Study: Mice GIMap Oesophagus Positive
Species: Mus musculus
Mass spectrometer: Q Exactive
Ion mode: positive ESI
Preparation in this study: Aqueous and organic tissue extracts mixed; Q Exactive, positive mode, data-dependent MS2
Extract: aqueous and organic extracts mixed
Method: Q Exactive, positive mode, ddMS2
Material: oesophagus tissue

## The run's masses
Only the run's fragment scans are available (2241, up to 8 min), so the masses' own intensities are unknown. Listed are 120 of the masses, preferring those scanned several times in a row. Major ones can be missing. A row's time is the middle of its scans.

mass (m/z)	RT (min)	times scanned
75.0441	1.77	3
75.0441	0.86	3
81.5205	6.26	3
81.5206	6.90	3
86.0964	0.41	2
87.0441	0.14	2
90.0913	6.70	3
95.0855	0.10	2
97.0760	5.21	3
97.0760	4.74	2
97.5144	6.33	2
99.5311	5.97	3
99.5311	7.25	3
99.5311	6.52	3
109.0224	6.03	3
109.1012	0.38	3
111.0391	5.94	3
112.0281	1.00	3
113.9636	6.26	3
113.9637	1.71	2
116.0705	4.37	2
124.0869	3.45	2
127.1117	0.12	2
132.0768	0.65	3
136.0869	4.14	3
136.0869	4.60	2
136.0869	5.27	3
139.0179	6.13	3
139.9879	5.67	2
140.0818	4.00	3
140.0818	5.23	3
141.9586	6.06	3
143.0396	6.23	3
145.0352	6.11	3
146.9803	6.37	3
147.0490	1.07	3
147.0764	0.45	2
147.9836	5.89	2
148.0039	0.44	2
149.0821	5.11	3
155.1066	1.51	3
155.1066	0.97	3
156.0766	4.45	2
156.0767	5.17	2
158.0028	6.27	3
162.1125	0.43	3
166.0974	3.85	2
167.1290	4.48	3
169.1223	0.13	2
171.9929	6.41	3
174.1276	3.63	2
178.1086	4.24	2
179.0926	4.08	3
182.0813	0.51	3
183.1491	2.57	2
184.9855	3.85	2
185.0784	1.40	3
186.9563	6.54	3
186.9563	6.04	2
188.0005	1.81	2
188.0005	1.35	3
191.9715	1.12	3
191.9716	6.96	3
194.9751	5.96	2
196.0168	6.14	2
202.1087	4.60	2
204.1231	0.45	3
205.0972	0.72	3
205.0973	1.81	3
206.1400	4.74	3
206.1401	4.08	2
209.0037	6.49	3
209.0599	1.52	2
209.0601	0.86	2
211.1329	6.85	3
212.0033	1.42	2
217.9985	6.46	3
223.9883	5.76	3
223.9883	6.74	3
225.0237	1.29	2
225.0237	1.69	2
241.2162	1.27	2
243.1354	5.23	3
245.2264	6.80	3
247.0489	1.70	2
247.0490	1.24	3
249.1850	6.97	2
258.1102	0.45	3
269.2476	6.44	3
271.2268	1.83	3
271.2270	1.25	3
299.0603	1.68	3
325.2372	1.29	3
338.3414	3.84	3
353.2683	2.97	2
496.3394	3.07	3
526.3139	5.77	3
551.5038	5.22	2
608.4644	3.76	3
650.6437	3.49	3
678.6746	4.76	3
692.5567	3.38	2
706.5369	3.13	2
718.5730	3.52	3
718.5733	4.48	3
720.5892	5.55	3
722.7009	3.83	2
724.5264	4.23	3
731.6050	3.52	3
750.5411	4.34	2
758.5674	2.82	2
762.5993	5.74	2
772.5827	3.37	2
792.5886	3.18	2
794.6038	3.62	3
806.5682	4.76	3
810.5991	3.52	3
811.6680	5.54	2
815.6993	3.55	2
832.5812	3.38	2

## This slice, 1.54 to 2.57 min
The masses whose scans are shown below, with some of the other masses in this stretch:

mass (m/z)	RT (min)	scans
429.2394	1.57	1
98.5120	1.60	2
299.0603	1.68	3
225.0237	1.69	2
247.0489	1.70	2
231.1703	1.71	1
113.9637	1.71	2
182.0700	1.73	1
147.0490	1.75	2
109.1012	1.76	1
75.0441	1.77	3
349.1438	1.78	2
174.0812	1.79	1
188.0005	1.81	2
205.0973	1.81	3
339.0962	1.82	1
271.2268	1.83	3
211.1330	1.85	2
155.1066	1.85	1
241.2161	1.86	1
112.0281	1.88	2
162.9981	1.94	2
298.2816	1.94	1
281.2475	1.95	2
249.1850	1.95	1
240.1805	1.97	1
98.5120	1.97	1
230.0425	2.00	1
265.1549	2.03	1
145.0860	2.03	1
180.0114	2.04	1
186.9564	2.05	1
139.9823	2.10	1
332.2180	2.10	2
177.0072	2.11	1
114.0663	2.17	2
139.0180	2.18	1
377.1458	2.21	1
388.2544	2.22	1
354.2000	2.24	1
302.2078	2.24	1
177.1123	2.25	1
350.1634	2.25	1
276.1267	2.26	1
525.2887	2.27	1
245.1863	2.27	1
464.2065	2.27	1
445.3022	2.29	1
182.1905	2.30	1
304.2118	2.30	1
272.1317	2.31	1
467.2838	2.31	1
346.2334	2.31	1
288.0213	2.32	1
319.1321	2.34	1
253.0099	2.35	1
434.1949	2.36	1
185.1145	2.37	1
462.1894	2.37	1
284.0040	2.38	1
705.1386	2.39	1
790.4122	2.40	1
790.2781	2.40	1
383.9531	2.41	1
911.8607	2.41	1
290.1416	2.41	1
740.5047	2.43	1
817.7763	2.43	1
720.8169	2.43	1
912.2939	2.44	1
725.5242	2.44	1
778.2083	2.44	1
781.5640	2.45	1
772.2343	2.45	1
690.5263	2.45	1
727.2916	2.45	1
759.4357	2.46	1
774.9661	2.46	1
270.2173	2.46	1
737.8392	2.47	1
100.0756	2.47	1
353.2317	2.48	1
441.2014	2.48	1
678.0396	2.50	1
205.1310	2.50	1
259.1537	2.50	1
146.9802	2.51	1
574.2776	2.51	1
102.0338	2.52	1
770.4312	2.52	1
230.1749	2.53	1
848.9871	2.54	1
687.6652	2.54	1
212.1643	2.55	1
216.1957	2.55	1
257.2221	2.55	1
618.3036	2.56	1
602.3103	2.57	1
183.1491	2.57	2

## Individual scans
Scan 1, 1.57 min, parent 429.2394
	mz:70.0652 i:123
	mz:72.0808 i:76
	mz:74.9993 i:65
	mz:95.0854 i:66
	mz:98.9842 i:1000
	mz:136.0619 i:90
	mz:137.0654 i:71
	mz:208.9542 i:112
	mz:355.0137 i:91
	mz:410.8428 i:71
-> Small ions: 136.0619 C5H6N5+, 95.0854 C7H11+, 72.0808 C4H10N+, 70.0652 C4H8N+. No confident formula. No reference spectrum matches.

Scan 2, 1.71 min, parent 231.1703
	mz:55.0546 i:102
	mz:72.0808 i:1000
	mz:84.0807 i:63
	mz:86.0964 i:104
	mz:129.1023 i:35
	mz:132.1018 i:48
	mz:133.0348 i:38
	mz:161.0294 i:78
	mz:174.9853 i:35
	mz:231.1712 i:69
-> Likely formula C11H22N2O3 ([M+H]+, ion C11H23N2O3+). Confidence 0.97. Class: Carboxylic acids and derivatives.
Chance of each structure for C11H22N2O3 [M+H]+: Valylleucine, CC(C)CC(NC(=O)C(N)C(C)C)C(=O)O 8% | ValylIsoleucine, CCC(C)C(NC(=O)C(N)C(C)C)C(=O)O 5% | not listed 87%
Peak formulas, by exact mass: m/z 55.0546 C4H7+ (C7H16N2O3 lost) | m/z 72.0808 C4H10N+ (C7H13NO3 lost) | m/z 84.0807 C5H10N+ (C6H13NO3 lost) | m/z 86.0964 C5H12N+ (C6H11NO3 lost) | m/z 132.1018 C6H14NO2+ (C5H9NO lost) | m/z 231.1712 C11H23N2O3+ precursor

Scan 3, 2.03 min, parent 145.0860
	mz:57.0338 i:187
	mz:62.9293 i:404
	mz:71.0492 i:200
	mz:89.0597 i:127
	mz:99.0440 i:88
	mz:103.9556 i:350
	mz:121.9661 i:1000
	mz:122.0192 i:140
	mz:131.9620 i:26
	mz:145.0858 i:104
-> Composition C7H13O3+; not identified further. This scan alone may not settle the call. Much of the strong signal is not assigned to this ion.

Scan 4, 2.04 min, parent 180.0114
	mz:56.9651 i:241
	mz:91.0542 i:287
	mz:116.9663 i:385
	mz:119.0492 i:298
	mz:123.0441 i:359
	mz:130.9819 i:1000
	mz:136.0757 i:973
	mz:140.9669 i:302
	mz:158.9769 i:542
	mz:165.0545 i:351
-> No confident formula. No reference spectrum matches.

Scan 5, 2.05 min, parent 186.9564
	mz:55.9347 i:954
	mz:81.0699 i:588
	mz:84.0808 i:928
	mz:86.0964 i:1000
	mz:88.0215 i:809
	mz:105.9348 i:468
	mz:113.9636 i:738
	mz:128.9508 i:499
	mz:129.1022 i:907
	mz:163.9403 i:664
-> Likely inorganic or metal-containing ion. Confidence 0.80.

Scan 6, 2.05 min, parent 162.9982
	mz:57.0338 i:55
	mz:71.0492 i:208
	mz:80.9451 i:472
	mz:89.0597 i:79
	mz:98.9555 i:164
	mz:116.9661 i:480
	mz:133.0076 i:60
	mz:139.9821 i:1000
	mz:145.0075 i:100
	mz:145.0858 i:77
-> Likely inorganic or metal-containing ion. This scan alone may not settle the call. Confidence 0.78.

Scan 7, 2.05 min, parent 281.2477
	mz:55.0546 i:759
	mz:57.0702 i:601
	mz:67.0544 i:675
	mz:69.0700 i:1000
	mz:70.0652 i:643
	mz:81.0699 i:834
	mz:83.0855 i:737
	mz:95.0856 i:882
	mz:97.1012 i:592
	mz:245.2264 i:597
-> Losses from the precursor: 2 H2O to 245.2264. Small ions: 97.1012 C7H13+, 95.0856 C7H11+, 83.0855 C6H11+, 81.0699 C6H9+, 70.0652 C4H8N+, 69.0700 C5H9+, 67.0544 C5H7+, 57.0702 C4H9+, 55.0546 C4H7+. No confident formula. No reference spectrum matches.

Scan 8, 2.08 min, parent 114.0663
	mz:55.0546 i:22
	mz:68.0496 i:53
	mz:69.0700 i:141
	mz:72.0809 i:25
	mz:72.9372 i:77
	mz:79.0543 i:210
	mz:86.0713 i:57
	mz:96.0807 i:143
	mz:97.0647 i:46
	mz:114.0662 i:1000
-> Composition C4H8N3O+; not identified further.

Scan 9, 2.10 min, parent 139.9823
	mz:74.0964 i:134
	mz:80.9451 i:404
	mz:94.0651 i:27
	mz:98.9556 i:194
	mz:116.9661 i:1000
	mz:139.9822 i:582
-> Likely inorganic or metal-containing ion. Confidence 0.80.

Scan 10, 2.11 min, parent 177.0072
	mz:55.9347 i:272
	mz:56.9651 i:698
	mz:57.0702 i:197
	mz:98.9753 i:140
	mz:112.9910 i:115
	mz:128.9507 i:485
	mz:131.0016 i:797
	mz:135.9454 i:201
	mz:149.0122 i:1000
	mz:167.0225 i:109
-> Likely inorganic or metal-containing ion. Confidence 0.80.

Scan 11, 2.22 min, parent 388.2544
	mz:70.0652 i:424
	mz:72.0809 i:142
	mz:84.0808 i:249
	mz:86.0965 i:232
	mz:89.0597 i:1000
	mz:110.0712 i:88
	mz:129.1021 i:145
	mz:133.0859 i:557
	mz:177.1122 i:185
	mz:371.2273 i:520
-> Composition C16H38NO9+; not identified further. Confidence 0.99. Class: Organooxygen compounds.
Peak formulas, by exact mass: m/z 89.0597 C4H9O2+ | m/z 133.0859 C6H13O3+ | m/z 177.1122 C8H17O4+ | m/z 371.2273 C16H35O9+ (NH3 lost)

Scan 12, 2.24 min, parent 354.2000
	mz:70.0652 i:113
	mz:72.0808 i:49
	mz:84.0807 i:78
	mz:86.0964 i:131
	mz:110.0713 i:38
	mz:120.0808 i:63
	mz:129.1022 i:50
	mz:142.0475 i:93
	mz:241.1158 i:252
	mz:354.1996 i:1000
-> Likely formula C15H29N3O5 ([M+Na]+, ion C15H29N3NaO5+). Confidence 0.90. Class: Polypeptides.
Chance of each structure for C15H29N3O5 [M+Na]+: Val-Thr-Ile, CCC(C)C(NC(=O)C(NC(=O)C(N)C(C)C)C(C)O)C(=O)O 11% | Val-Thr-Leu, CC(C)CC(NC(=O)C(NC(=O)C(N)C(C)C)C(C)O)C(=O)O 3% | not listed 86%
Peak formulas, by exact mass: m/z 70.0652 C4H8N+ | m/z 72.0808 C4H10N+ | m/z 84.0807 C5H10N+ | m/z 86.0964 C5H12N+ | m/z 110.0713 C5H8N3+ | m/z 120.0808 C8H10N+ | m/z 129.1022 C6H13N2O+ | m/z 142.0475 C4H9NNaO3+ | m/z 241.1158 C9H18N2NaO4+ (C6H11NO lost) | m/z 354.1996 C15H29N3NaO5+ precursor

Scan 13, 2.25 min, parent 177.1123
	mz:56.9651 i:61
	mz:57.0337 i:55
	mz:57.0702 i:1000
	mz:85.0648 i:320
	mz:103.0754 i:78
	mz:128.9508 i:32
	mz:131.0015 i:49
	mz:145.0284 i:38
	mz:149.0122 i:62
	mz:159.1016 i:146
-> Composition C8H17O4+; not identified further. Confidence 1.00.
Peak formulas, by exact mass: m/z 57.0337 C3H5O+ (C5H12O3 lost) | m/z 57.0702 C4H9+ (C4H8O4 lost) | m/z 85.0648 C5H9O+ (C3H8O3 lost) | m/z 103.0754 C5H11O2+ (C3H6O2 lost) | m/z 159.1016 C8H15O3+ (H2O lost)

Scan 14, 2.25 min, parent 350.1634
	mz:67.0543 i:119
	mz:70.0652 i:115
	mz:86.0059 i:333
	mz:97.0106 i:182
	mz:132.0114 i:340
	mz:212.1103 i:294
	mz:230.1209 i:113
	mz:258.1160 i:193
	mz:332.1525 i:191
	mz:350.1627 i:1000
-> Likely formula C15H27NO6S ([M+H]+, ion C15H28NO6S+). Confidence 0.90.
Chance of each structure for C15H27NO6S [M+H]+: O=C(CCCCCCCC1NC(C(=O)O)CS1)OCC(O)CO (in silico) 21% | not listed 79%
Peak formulas, by exact mass: m/z 67.0543 C5H7+ | m/z 70.0652 C4H8N+ | m/z 86.0059 C3H4NS+ | m/z 97.0106 C5H5S+ | m/z 132.0114 C4H6NO2S+ | m/z 212.1103 C11H18NOS+ (C4H10O5 lost) | m/z 230.1209 C11H20NO2S+ (C4H8O4 lost) | m/z 258.1160 C12H20NO3S+ (C3H8O3 lost) | m/z 332.1525 C15H26NO5S+ (H2O lost) | m/z 350.1627 C15H28NO6S+ precursor

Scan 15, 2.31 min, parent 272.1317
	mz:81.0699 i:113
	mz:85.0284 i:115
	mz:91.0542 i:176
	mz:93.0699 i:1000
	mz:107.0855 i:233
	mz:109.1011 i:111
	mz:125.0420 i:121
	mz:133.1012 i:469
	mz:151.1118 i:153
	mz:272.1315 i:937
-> Ion formula probably C13H22NO3S+. This ion alone may not settle the call. Confidence 0.82.
Peak formulas, by exact mass: m/z 81.0699 C6H9+ (C7H13NO3S lost) | m/z 85.0284 C4H5O2+ (C9H17NOS lost) | m/z 91.0542 C7H7+ (C6H15NO3S lost) | m/z 93.0699 C7H9+ (C6H13NO3S lost) | m/z 107.0855 C8H11+ (C5H11NO3S lost) | m/z 109.1011 C8H13+ (C5H9NO3S lost) | m/z 125.0420 C7H9S+ (C6H13NO3 lost) | m/z 133.1012 C10H13+ (C3H9NO3S lost) | m/z 151.1118 C10H15O+ (C3H7NO2S lost) | m/z 272.1315 C13H22NO3S+ precursor

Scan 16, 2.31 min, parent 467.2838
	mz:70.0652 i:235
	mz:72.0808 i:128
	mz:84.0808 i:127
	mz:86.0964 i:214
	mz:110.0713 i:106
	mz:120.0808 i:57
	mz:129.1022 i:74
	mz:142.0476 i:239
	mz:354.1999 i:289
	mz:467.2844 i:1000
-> Likely formula C21H40N4O6 ([M+Na]+, ion C21H40N4NaO6+). Confidence 0.90.
Peak formulas, by exact mass: m/z 70.0652 C4H8N+ | m/z 72.0808 C4H10N+ | m/z 84.0808 C5H10N+ | m/z 86.0964 C5H12N+ | m/z 110.0713 C5H8N3+ | m/z 120.0808 C8H10N+ | m/z 129.1022 C6H13N2O+ | m/z 142.0476 C4H9NNaO3+ | m/z 354.1999 C15H29N3NaO5+ (C6H11NO lost) | m/z 467.2844 C21H40N4NaO6+ precursor

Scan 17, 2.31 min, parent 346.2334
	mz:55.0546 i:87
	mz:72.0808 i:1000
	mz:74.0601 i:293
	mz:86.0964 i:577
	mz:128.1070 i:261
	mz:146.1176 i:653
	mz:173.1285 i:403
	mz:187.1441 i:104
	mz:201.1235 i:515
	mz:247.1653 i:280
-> Likely formula C16H31N3O5 ([M+H]+, ion C16H32N3O5+). Confidence 1.00. Class: Polypeptides.
Peak formulas, by exact mass: m/z 55.0546 C4H7+ | m/z 72.0808 C4H10N+ | m/z 74.0601 C3H8NO+ | m/z 86.0964 C5H12N+ | m/z 128.1070 C7H14NO+ | m/z 146.1176 C7H16NO2+ | m/z 173.1285 C8H17N2O2+ (C8H15NO3 lost) | m/z 187.1441 C9H19N2O2+ (C7H13NO3 lost) | m/z 201.1235 C9H17N2O3+ (C7H15NO2 lost) | m/z 247.1653 C11H23N2O4+ (C5H9NO lost)

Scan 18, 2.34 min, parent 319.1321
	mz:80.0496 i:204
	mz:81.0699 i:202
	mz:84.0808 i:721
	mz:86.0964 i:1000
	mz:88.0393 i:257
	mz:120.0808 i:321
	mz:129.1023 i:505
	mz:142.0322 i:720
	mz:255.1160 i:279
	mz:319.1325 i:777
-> Ion formula probably C13H23N2O5S+. Confidence 0.65.
Peak formulas, by exact mass: m/z 80.0496 C5H6N+ | m/z 81.0699 C6H9+ | m/z 84.0808 C5H10N+ | m/z 86.0964 C5H12N+ | m/z 88.0393 C3H6NO2+ | m/z 120.0808 C8H10N+ (C5H13NO5S lost) | m/z 129.1023 C6H13N2O+ (C7H10O4S lost) | m/z 142.0322 C6H8NOS+ (C7H15NO4 lost) | m/z 255.1160 C12H19N2O2S+ (CH2O2 + H2O lost) | m/z 319.1325 C13H23N2O5S+ precursor

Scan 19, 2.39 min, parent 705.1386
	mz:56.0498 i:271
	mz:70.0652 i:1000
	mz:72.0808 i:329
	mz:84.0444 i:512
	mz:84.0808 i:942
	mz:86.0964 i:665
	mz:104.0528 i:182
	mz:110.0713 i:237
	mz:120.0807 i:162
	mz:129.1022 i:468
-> Small ions: 129.1022 C6H13N2O+, 120.0807 C8H10N+, 110.0713 C5H8N3+, 86.0964 C5H12N+, 84.0808 C5H10N+, 84.0444 C4H6NO+, 72.0808 C4H10N+, 70.0652 C4H8N+, 56.0498 C3H6N+. No confident formula. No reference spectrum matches.

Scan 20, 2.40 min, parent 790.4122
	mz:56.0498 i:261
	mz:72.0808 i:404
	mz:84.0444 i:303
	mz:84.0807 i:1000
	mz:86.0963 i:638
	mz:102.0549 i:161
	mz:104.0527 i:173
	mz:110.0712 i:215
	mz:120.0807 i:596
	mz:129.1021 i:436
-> Small ions: 129.1021 C6H13N2O+, 120.0807 C8H10N+, 110.0712 C5H8N3+, 102.0549 C4H8NO2+, 86.0963 C5H12N+, 84.0807 C5H10N+, 84.0444 C4H6NO+, 72.0808 C4H10N+, 56.0498 C3H6N+. No confident formula. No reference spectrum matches.

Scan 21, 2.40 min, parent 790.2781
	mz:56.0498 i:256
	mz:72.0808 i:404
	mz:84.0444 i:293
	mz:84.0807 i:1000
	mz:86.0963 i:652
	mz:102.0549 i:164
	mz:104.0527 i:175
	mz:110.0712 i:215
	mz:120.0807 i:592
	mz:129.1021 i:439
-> Small ions: 129.1021 C6H13N2O+, 120.0807 C8H10N+, 110.0712 C5H8N3+, 102.0549 C4H8NO2+, 86.0963 C5H12N+, 84.0807 C5H10N+, 84.0444 C4H6NO+, 72.0808 C4H10N+, 56.0498 C3H6N+. No confident formula. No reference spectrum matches.

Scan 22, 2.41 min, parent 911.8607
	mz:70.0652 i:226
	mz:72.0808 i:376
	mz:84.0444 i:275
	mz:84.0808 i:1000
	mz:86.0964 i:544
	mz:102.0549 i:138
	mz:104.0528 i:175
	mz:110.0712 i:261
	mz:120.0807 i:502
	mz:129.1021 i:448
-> Small ions: 129.1021 C6H13N2O+, 120.0807 C8H10N+, 110.0712 C5H8N3+, 102.0549 C4H8NO2+, 86.0964 C5H12N+, 84.0808 C5H10N+, 84.0444 C4H6NO+, 72.0808 C4H10N+, 70.0652 C4H8N+. No confident formula. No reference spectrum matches.

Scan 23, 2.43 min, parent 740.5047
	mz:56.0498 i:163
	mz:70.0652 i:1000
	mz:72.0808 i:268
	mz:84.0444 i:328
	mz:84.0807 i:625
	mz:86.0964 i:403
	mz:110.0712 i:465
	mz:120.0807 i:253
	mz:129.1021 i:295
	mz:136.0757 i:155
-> Small ions: 136.0757 C8H10NO+, 129.1021 C6H13N2O+, 120.0807 C8H10N+, 110.0712 C5H8N3+, 86.0964 C5H12N+, 84.0807 C5H10N+, 84.0444 C4H6NO+, 72.0808 C4H10N+, 70.0652 C4H8N+, 56.0498 C3H6N+. Candidate ion formulas, none certain: C39H70N3O10+, score 0.12. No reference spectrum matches.

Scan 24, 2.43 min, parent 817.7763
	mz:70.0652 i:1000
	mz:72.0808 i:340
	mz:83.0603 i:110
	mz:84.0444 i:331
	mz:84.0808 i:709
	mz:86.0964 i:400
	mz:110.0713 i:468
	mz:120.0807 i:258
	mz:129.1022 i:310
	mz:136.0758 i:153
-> Small ions: 136.0758 C8H10NO+, 129.1022 C6H13N2O+, 120.0807 C8H10N+, 110.0713 C5H8N3+, 86.0964 C5H12N+, 84.0808 C5H10N+, 84.0444 C4H6NO+, 83.0603 C4H7N2+, 72.0808 C4H10N+, 70.0652 C4H8N+. No confident formula. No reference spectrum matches.

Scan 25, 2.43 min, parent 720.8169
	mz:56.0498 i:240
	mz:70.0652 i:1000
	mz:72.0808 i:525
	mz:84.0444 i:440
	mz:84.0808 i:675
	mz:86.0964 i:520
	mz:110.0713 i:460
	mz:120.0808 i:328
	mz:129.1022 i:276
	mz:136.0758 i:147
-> Small ions: 136.0758 C8H10NO+, 129.1022 C6H13N2O+, 120.0808 C8H10N+, 110.0713 C5H8N3+, 86.0964 C5H12N+, 84.0808 C5H10N+, 84.0444 C4H6NO+, 72.0808 C4H10N+, 70.0652 C4H8N+, 56.0498 C3H6N+. No confident formula. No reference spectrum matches.

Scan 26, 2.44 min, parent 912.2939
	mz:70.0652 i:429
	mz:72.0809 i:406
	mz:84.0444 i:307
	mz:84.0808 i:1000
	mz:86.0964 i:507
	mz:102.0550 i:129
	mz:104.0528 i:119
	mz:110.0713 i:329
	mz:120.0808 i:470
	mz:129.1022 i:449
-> Small ions: 129.1022 C6H13N2O+, 120.0808 C8H10N+, 110.0713 C5H8N3+, 102.0550 C4H8NO2+, 86.0964 C5H12N+, 84.0808 C5H10N+, 84.0444 C4H6NO+, 72.0809 C4H10N+, 70.0652 C4H8N+. No confident formula. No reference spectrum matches.

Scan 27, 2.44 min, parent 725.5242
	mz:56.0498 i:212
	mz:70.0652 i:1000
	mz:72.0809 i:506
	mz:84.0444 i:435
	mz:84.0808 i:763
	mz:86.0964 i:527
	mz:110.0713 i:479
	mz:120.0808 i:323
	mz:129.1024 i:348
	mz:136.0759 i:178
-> Small ions: 136.0759 C8H10NO+, 129.1024 C6H13N2O+, 120.0808 C8H10N+, 110.0713 C5H8N3+, 86.0964 C5H12N+, 84.0808 C5H10N+, 84.0444 C4H6NO+, 72.0809 C4H10N+, 70.0652 C4H8N+, 56.0498 C3H6N+. Candidate ion formulas, none certain: C47H69N2O4+, score 0.16. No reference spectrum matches.

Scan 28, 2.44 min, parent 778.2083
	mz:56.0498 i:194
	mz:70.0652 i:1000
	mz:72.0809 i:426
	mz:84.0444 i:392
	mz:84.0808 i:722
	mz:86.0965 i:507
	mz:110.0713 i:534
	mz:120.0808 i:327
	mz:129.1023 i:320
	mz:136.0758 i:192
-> Small ions: 136.0758 C8H10NO+, 129.1023 C6H13N2O+, 120.0808 C8H10N+, 110.0713 C5H8N3+, 86.0965 C5H12N+, 84.0808 C5H10N+, 84.0444 C4H6NO+, 72.0809 C4H10N+, 70.0652 C4H8N+, 56.0498 C3H6N+. No confident formula. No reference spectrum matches.

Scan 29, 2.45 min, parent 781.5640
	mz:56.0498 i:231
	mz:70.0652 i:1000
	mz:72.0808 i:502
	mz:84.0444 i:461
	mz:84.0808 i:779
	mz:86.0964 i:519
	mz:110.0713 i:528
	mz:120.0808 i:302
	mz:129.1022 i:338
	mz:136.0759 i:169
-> Small ions: 136.0759 C8H10NO+, 129.1022 C6H13N2O+, 120.0808 C8H10N+, 110.0713 C5H8N3+, 86.0964 C5H12N+, 84.0808 C5H10N+, 84.0444 C4H6NO+, 72.0808 C4H10N+, 70.0652 C4H8N+, 56.0498 C3H6N+. No confident formula. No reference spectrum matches.

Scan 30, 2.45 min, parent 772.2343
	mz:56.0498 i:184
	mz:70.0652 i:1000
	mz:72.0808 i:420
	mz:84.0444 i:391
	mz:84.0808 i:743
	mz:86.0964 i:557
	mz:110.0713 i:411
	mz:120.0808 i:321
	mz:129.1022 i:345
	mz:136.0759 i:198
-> Small ions: 136.0759 C8H10NO+, 129.1022 C6H13N2O+, 120.0808 C8H10N+, 110.0713 C5H8N3+, 86.0964 C5H12N+, 84.0808 C5H10N+, 84.0444 C4H6NO+, 72.0808 C4H10N+, 70.0652 C4H8N+, 56.0498 C3H6N+. No confident formula. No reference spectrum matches.

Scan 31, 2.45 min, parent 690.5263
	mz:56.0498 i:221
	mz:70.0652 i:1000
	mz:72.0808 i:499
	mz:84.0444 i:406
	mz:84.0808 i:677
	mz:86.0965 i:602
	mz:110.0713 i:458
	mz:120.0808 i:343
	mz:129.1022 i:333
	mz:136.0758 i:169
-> Small ions: 136.0758 C8H10NO+, 129.1022 C6H13N2O+, 120.0808 C8H10N+, 110.0713 C5H8N3+, 86.0965 C5H12N+, 84.0808 C5H10N+, 84.0444 C4H6NO+, 72.0808 C4H10N+, 70.0652 C4H8N+, 56.0498 C3H6N+. No confident formula. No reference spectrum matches.

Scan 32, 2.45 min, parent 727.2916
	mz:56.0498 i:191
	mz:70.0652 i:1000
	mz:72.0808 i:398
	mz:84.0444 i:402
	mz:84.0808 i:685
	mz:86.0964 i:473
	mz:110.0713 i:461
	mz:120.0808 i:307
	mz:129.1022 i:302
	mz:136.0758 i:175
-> Small ions: 136.0758 C8H10NO+, 129.1022 C6H13N2O+, 120.0808 C8H10N+, 110.0713 C5H8N3+, 86.0964 C5H12N+, 84.0808 C5H10N+, 84.0444 C4H6NO+, 72.0808 C4H10N+, 70.0652 C4H8N+, 56.0498 C3H6N+. No confident formula. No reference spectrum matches.

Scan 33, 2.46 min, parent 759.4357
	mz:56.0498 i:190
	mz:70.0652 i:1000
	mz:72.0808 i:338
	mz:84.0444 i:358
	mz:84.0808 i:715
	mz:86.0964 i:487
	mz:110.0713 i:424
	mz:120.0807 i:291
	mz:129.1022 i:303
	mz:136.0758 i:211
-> Small ions: 136.0758 C8H10NO+, 129.1022 C6H13N2O+, 120.0807 C8H10N+, 110.0713 C5H8N3+, 86.0964 C5H12N+, 84.0808 C5H10N+, 84.0444 C4H6NO+, 72.0808 C4H10N+, 70.0652 C4H8N+, 56.0498 C3H6N+. No confident formula. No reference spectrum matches.

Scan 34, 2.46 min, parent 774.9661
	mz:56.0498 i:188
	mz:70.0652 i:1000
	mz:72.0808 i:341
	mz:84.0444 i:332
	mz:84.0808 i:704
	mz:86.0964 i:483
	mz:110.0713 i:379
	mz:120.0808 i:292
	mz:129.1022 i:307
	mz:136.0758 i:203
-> Small ions: 136.0758 C8H10NO+, 129.1022 C6H13N2O+, 120.0808 C8H10N+, 110.0713 C5H8N3+, 86.0964 C5H12N+, 84.0808 C5H10N+, 84.0444 C4H6NO+, 72.0808 C4H10N+, 70.0652 C4H8N+, 56.0498 C3H6N+. No confident formula. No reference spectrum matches.

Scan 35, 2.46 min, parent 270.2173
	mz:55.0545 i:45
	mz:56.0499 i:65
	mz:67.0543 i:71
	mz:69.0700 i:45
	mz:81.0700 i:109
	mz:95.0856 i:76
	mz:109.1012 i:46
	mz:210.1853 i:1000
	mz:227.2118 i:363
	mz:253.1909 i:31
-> Likely formula C14H27N3O2 ([M+H]+, ion C14H28N3O2+). Confidence 0.88.
Peak formulas, by exact mass: m/z 55.0545 C4H7+ | m/z 56.0499 C3H6N+ | m/z 67.0543 C5H7+ | m/z 69.0700 C5H9+ | m/z 81.0700 C6H9+ (C8H19N3O2 lost) | m/z 95.0856 C7H11+ (C7H17N3O2 lost) | m/z 109.1012 C8H13+ (C6H15N3O2 lost) | m/z 210.1853 C13H24NO+ (CH4N2O lost) | m/z 227.2118 C13H27N2O+ (HNCO lost)

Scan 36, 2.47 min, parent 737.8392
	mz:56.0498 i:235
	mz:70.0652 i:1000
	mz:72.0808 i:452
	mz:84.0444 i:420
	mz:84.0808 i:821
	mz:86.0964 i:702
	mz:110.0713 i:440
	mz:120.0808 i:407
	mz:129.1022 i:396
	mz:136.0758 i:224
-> Small ions: 136.0758 C8H10NO+, 129.1022 C6H13N2O+, 120.0808 C8H10N+, 110.0713 C5H8N3+, 86.0964 C5H12N+, 84.0808 C5H10N+, 84.0444 C4H6NO+, 72.0808 C4H10N+, 70.0652 C4H8N+, 56.0498 C3H6N+. No confident formula. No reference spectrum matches.

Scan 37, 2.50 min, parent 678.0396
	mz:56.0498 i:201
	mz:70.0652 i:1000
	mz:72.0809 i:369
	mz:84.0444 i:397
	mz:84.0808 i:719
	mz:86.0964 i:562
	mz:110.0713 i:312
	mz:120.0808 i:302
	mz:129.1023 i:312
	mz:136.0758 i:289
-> Small ions: 136.0758 C8H10NO+, 129.1023 C6H13N2O+, 120.0808 C8H10N+, 110.0713 C5H8N3+, 86.0964 C5H12N+, 84.0808 C5H10N+, 84.0444 C4H6NO+, 72.0809 C4H10N+, 70.0652 C4H8N+, 56.0498 C3H6N+. No confident formula. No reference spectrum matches.

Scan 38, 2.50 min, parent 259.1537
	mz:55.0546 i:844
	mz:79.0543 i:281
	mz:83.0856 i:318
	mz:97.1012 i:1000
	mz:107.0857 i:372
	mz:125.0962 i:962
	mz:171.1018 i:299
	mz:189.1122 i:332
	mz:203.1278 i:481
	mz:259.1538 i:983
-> Likely formula C13H22O5 ([M+H]+, ion C13H23O5+). Confidence 0.87. Class: Fatty Acyls.
Chance of each structure for C13H22O5 [M+H]+: COC(=O)CCCCCCCC(=O)OCC1CO1 (in silico) 5% | 9-[(3-methyloxiran-2-yl)methoxy]-9-oxononanoic acid, CC1OC1COC(=O)CCCCCCCC(=O)O 4% | 10-(oxiran-2-ylmethoxy)-10-oxodecanoic acid, O=C(O)CCCCCCCCC(=O)OCC1CO1 3% | not listed 88%
Peak formulas, by exact mass: m/z 55.0546 C4H7+ | m/z 79.0543 C6H7+ (C7H16O5 lost) | m/z 83.0856 C6H11+ (C7H12O5 lost) | m/z 97.1012 C7H13+ (C6H10O5 lost) | m/z 107.0857 C8H11+ (C5H12O5 lost) | m/z 125.0962 C8H13O+ (C5H10O4 lost) | m/z 171.1018 C9H15O3+ (C4H8O2 lost) | m/z 189.1122 C9H17O4+ (C4H6O lost) | m/z 203.1278 C10H19O4+ (C3H4O lost) | m/z 259.1538 C13H23O5+ precursor

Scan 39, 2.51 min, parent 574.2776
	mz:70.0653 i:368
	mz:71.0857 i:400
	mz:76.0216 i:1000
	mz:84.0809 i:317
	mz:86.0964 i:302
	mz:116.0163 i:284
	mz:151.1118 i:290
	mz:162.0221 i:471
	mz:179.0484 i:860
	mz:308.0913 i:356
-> Small ions: 151.1118 C10H15O+, 86.0964 C5H12N+, 84.0809 C5H10N+, 71.0857 C5H11+, 70.0653 C4H8N+. No confident formula. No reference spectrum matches.

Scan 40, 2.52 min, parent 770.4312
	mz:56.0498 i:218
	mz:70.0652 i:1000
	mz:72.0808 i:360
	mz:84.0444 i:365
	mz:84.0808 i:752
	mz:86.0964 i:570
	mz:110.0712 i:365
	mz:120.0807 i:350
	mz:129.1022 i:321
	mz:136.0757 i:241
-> Small ions: 136.0757 C8H10NO+, 129.1022 C6H13N2O+, 120.0807 C8H10N+, 110.0712 C5H8N3+, 86.0964 C5H12N+, 84.0808 C5H10N+, 84.0444 C4H6NO+, 72.0808 C4H10N+, 70.0652 C4H8N+, 56.0498 C3H6N+. No confident formula. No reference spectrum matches.

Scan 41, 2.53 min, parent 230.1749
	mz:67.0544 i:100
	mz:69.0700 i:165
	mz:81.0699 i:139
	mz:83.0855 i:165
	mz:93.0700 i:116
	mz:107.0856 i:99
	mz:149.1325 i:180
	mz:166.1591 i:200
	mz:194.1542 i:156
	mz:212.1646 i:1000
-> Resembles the [M+H]+ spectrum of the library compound (CCCC(C)CC(CN)CC(=O)O, m/z 188.1645); the precursor differs by +C2H2O. Ion C12H24NO3+, neutral C12H23NO3. The link is tentative.
Peak formulas, by exact mass: m/z 67.0544 C5H7+ (C7H17NO3 lost) | m/z 69.0700 C5H9+ (C7H15NO3 lost) | m/z 81.0699 C6H9+ (C6H15NO3 lost) | m/z 83.0855 C6H11+ (C6H13NO3 lost) | m/z 93.0700 C7H9+ | m/z 107.0856 C8H11+ | m/z 194.1542 C12H20NO+ (2 H2O lost) | m/z 212.1646 C12H22NO2+ (H2O lost)

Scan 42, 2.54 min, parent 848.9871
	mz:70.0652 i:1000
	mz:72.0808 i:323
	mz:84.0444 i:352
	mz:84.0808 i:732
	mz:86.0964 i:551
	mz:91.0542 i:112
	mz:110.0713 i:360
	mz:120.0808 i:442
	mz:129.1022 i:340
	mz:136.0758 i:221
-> Small ions: 136.0758 C8H10NO+, 129.1022 C6H13N2O+, 120.0808 C8H10N+, 110.0713 C5H8N3+, 91.0542 C7H7+, 86.0964 C5H12N+, 84.0808 C5H10N+, 84.0444 C4H6NO+, 72.0808 C4H10N+, 70.0652 C4H8N+. No confident formula. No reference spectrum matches.

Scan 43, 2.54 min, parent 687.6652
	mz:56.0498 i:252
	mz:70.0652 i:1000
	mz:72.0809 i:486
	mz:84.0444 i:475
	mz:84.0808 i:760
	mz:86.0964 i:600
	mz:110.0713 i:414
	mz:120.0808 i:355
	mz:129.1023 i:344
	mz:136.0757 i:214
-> Small ions: 136.0757 C8H10NO+, 129.1023 C6H13N2O+, 120.0808 C8H10N+, 110.0713 C5H8N3+, 86.0964 C5H12N+, 84.0808 C5H10N+, 84.0444 C4H6NO+, 72.0809 C4H10N+, 70.0652 C4H8N+, 56.0498 C3H6N+. No confident formula. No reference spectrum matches.

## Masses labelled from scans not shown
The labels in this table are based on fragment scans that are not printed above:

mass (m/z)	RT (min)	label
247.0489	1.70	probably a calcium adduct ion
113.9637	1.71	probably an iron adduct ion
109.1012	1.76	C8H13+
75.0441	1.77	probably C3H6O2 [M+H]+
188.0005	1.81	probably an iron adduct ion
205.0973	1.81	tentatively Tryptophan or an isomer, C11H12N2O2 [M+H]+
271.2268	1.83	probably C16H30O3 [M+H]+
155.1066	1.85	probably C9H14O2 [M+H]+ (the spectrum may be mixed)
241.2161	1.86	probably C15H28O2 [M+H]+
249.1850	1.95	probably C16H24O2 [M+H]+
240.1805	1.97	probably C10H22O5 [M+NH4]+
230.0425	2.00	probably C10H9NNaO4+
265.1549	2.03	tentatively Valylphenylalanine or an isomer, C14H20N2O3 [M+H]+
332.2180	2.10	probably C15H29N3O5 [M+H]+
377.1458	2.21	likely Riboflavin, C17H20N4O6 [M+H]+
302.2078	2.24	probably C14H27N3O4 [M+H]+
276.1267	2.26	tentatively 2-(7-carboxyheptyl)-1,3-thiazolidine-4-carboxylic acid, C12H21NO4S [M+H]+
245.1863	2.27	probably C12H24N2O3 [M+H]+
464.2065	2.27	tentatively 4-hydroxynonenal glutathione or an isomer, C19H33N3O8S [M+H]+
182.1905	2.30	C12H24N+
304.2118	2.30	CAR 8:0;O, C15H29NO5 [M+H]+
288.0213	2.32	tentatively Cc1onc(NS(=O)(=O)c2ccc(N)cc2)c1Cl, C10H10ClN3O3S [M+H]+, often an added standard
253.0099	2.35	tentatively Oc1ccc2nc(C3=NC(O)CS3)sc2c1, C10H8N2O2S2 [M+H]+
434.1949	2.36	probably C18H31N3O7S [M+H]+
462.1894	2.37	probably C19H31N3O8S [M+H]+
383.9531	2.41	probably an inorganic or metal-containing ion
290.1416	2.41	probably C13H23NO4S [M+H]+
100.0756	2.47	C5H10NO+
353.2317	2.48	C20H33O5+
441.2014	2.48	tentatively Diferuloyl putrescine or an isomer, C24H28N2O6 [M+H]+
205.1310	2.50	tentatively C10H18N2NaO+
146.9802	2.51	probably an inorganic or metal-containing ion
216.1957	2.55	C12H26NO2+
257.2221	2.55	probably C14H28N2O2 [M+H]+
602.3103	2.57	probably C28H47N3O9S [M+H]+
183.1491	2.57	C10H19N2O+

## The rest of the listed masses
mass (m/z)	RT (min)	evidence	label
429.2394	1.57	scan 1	unlabelled
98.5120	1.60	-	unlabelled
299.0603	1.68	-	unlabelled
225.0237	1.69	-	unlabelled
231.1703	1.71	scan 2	probably C11H22N2O3 [M+H]+
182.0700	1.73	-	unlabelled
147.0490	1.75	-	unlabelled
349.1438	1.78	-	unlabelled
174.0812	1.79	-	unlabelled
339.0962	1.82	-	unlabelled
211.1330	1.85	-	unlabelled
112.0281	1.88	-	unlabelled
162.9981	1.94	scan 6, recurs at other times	probably an inorganic or metal-containing ion (perhaps background, or a peak's tail)
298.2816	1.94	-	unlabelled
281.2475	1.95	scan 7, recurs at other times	unlabelled (perhaps background, or a peak's tail)
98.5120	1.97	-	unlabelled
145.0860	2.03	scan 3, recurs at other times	probably C7H13O3+ (the spectrum may be mixed) (perhaps background, or a peak's tail)
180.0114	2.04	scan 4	unlabelled
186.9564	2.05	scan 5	probably an inorganic or metal-containing ion
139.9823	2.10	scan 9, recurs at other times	probably an inorganic or metal-containing ion (perhaps background, or a peak's tail)
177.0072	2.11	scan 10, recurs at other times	probably an inorganic or metal-containing ion (perhaps background, or a peak's tail)
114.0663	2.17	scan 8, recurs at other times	probably C4H8N3O+ (perhaps background, or a peak's tail)
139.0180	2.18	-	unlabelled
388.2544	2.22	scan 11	C16H38NO9+
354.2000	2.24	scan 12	probably C15H29N3O5 [M+Na]+
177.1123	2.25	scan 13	C8H17O4+
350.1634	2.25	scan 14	probably C15H27NO6S [M+H]+
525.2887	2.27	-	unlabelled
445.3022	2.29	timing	probably [M+H]+ of the molecule that gives 467.2838 (C21H40N4O6)
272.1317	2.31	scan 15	tentatively C13H22NO3S+
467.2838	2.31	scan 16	probably C21H40N4O6 [M+Na]+
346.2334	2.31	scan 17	probably C16H31N3O5 [M+H]+
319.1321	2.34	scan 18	tentatively C13H23N2O5S+
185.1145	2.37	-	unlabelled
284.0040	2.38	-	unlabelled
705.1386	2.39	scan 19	unlabelled
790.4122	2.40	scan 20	unlabelled
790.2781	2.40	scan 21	unlabelled
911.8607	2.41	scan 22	unlabelled
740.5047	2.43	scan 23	unlabelled
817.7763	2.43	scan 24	unlabelled
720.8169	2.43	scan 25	unlabelled
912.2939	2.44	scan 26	unlabelled
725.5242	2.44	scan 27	unlabelled
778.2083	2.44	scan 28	unlabelled
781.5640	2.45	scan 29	unlabelled
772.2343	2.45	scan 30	unlabelled
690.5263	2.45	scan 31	unlabelled
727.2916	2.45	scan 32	unlabelled
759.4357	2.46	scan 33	unlabelled
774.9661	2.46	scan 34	unlabelled
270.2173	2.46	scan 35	probably C14H27N3O2 [M+H]+
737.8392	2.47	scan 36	unlabelled
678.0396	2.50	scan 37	unlabelled
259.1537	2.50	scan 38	probably C13H22O5 [M+H]+
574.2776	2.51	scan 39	unlabelled
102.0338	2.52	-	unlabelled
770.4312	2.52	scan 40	unlabelled
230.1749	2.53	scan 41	probably C12H23NO3 [M+H]+
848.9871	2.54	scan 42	unlabelled
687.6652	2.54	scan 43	unlabelled
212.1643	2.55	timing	probably [M+H-H2O]+ of the molecule that gives 230.1749 (C12H23NO3)
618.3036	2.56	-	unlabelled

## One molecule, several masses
- At 2.31 min, 2 masses probably come from one molecule, C21H40N4O6: 467.2838 [M+Na]+ and 445.3022 [M+H]+.
- At 2.53 min, 2 masses probably come from one molecule, C12H23NO3: 230.1749 [M+H]+ and 212.1643 [M+H-H2O]+.